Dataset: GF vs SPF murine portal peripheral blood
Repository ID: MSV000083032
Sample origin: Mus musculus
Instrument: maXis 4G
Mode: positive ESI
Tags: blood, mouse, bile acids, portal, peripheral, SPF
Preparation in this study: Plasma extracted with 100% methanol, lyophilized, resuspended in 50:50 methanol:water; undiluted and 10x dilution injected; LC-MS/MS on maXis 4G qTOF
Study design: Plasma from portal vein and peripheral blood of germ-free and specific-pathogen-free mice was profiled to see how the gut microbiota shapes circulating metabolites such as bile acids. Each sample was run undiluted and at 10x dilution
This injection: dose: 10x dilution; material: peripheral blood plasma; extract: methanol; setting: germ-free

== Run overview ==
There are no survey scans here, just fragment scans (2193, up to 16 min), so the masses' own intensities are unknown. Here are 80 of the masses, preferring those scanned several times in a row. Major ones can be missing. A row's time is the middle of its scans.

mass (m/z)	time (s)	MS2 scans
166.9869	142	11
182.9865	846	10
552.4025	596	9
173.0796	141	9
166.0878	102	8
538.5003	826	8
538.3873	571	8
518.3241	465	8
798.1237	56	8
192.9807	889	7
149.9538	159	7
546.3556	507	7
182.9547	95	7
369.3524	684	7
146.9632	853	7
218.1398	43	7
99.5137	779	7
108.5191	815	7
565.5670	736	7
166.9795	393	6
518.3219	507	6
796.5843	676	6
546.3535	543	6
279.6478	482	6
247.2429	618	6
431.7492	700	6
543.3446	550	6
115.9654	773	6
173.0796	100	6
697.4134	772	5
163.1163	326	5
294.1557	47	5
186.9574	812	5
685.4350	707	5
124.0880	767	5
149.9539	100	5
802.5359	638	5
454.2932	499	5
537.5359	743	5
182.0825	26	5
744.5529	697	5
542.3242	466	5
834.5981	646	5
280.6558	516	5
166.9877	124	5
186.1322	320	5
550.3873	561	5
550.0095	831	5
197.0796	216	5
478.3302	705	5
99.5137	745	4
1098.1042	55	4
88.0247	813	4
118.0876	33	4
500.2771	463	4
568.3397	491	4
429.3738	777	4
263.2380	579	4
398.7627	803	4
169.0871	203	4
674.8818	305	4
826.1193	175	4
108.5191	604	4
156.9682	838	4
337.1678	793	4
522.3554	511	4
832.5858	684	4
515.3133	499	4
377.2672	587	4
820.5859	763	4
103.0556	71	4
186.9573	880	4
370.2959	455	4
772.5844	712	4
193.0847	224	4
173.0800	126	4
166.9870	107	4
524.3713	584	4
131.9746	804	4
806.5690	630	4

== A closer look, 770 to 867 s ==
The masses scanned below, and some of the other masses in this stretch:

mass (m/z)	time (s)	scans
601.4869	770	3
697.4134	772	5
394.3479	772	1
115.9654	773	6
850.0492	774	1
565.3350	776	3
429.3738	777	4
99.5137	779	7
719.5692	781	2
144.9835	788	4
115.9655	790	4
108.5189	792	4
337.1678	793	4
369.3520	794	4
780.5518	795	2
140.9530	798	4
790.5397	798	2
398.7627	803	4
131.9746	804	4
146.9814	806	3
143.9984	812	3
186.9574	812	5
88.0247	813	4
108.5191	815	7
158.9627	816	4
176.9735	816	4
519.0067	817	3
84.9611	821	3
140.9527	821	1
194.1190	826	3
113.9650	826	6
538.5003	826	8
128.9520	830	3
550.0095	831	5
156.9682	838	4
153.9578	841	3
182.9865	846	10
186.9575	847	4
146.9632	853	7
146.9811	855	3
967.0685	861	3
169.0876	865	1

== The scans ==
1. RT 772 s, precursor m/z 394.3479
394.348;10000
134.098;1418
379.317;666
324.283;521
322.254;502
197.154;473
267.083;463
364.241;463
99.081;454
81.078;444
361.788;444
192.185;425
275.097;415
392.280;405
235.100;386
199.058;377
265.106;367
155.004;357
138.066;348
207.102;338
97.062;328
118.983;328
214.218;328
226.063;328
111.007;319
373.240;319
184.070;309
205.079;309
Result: Tentative composition C28H44N+. A better scan would help confirm this.

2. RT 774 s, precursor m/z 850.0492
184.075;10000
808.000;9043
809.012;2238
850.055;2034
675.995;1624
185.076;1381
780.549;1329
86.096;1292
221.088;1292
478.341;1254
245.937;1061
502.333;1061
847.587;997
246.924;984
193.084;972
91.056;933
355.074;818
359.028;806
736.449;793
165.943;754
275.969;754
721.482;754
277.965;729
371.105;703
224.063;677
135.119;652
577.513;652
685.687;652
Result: Formula: undetermined. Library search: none.

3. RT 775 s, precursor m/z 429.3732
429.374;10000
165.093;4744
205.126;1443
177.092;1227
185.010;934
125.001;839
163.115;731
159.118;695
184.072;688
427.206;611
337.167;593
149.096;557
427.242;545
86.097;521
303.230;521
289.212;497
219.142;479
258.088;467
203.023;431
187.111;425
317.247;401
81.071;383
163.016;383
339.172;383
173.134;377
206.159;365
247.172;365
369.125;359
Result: Formula: undetermined. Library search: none.

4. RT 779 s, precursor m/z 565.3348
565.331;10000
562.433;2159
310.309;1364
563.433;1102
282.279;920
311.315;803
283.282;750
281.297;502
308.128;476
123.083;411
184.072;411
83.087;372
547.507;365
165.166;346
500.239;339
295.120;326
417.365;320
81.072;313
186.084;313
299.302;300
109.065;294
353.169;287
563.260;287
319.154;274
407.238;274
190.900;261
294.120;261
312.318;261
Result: Formula: undetermined. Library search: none.

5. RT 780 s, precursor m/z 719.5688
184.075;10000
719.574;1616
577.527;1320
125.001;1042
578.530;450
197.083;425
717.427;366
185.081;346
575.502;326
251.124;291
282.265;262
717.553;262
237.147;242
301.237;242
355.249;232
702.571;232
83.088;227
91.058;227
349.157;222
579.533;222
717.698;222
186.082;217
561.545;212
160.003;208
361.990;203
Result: Ion C39H80N2O7P+, likely [M+H]+ of C39H79N2O7P; structure open.
Fragment ions: 719.574 C39H80N2O7P+ precursor | 197.083 C10H13O4+ | 184.075 C5H15NO4P+ | 125.001 C2H6O4P+

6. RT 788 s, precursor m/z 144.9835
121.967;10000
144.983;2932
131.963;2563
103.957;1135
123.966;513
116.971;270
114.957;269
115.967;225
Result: Reads as inorganic or metal-containing ion.

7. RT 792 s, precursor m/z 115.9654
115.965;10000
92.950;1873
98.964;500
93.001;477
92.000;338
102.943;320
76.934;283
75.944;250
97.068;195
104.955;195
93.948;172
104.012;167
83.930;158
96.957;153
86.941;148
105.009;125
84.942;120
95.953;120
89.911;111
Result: Reads as inorganic or metal-containing ion.

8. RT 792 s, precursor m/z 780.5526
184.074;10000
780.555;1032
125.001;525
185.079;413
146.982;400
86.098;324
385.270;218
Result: Ion C44H79NO8P+, likely [M+H]+ of C44H78NO8P; structure open.
Fragment ions: 780.555 C44H79NO8P+ precursor | 184.074 C5H15NO4P+ | 125.001 C2H6O4P+

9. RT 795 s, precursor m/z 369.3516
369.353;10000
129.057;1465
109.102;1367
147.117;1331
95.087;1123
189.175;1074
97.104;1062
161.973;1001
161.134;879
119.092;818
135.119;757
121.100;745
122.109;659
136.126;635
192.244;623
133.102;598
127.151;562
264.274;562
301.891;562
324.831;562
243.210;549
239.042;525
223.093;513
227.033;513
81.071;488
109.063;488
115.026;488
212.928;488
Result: Ion formula C27H45+; adduct and structure open. A better scan would help confirm this.

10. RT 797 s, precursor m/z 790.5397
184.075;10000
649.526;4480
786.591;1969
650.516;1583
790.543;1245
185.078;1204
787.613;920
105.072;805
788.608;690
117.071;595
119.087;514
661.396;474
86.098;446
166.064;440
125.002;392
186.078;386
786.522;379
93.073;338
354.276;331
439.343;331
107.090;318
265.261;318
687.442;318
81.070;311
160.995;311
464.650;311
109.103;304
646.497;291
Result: Ion formula C45H77NO8P+; adduct and structure open. Class: Glycerophospholipids.
Fragment ions: 790.543 C45H77NO8P+ precursor | 649.526 C43H69O4+ | 184.075 C5H15NO4P+ | 166.064 C5H13NO3P+ | 119.087 C9H11+ | 117.071 C9H9+ | 86.098 C5H12N+

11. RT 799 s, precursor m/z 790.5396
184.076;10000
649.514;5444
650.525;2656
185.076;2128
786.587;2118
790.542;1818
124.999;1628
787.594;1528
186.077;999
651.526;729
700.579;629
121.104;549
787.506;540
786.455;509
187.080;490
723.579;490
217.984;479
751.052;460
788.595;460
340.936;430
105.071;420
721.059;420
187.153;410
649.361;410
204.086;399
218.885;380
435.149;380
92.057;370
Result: Ion formula C45H77NO8P+; adduct and structure open.

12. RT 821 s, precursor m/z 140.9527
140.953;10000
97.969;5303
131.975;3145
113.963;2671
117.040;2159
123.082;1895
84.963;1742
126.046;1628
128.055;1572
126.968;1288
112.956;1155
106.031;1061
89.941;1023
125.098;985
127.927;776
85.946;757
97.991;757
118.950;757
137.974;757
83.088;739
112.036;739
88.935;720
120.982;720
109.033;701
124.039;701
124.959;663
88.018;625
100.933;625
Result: Reads as inorganic or metal-containing ion.

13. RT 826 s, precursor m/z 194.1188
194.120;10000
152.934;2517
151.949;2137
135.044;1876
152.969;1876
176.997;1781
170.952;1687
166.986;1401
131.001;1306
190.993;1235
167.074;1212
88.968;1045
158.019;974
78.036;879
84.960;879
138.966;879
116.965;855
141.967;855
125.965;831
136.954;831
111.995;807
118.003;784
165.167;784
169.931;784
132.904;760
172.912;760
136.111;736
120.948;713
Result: Tentative composition C11H16NO2+. A better scan would help confirm this. Much of the strong signal is not assigned to this ion.

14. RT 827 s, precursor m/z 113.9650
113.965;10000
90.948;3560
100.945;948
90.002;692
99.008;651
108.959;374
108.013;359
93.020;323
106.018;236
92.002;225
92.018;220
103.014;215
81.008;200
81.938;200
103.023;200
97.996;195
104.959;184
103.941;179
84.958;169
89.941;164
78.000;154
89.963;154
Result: Reads as inorganic or metal-containing ion. A better scan would help confirm this.

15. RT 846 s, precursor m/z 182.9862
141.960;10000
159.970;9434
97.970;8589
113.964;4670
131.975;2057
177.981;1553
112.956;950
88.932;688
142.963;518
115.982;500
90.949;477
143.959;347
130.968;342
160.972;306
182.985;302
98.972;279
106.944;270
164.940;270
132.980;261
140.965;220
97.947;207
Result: Reads as inorganic or metal-containing ion.

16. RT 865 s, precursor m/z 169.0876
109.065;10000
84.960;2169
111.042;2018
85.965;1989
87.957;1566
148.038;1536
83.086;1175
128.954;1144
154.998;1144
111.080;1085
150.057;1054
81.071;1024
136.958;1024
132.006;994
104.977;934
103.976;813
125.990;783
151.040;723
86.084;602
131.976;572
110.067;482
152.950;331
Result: Formula: undetermined. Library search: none.

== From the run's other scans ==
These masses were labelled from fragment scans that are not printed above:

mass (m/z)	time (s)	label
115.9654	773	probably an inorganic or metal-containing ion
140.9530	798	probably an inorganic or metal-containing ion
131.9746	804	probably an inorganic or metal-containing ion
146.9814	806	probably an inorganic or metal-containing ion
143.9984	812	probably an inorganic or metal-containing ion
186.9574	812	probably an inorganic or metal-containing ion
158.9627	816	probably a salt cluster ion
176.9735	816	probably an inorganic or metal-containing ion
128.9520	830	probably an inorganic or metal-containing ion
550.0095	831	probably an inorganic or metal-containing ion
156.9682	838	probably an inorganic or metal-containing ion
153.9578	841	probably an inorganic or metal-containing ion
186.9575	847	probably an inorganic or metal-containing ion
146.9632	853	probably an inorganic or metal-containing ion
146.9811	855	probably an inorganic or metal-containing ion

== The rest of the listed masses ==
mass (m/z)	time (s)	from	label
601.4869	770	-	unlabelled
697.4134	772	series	probably an ethoxylated polymer, in a series 44.026 Da apart in neutral mass
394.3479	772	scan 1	tentatively C28H44N+
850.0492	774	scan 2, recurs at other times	unlabelled (perhaps background, or a peak's tail)
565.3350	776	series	probably an ethoxylated polymer, in a series 44.026 Da apart in neutral mass
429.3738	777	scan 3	unlabelled
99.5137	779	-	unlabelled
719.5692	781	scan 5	probably C39H79N2O7P [M+H]+
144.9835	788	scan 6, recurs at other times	probably an inorganic or metal-containing ion (perhaps background, or a peak's tail)
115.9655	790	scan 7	probably an inorganic or metal-containing ion
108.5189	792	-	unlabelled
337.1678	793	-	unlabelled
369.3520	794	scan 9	probably C27H45+
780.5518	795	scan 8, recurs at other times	probably C44H78NO8P [M+H]+ (perhaps background, or a peak's tail)
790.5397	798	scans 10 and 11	C45H77NO8P+
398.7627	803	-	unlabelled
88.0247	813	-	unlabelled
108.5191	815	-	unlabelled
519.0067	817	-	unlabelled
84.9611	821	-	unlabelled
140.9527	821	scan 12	probably an inorganic or metal-containing ion
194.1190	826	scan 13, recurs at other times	tentatively C11H16NO2+ (the spectrum may be mixed) (perhaps background, or a peak's tail)
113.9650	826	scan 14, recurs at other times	probably an inorganic or metal-containing ion (perhaps background, or a peak's tail)
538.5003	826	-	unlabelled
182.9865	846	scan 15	probably an inorganic or metal-containing ion
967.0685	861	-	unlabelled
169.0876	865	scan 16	unlabelled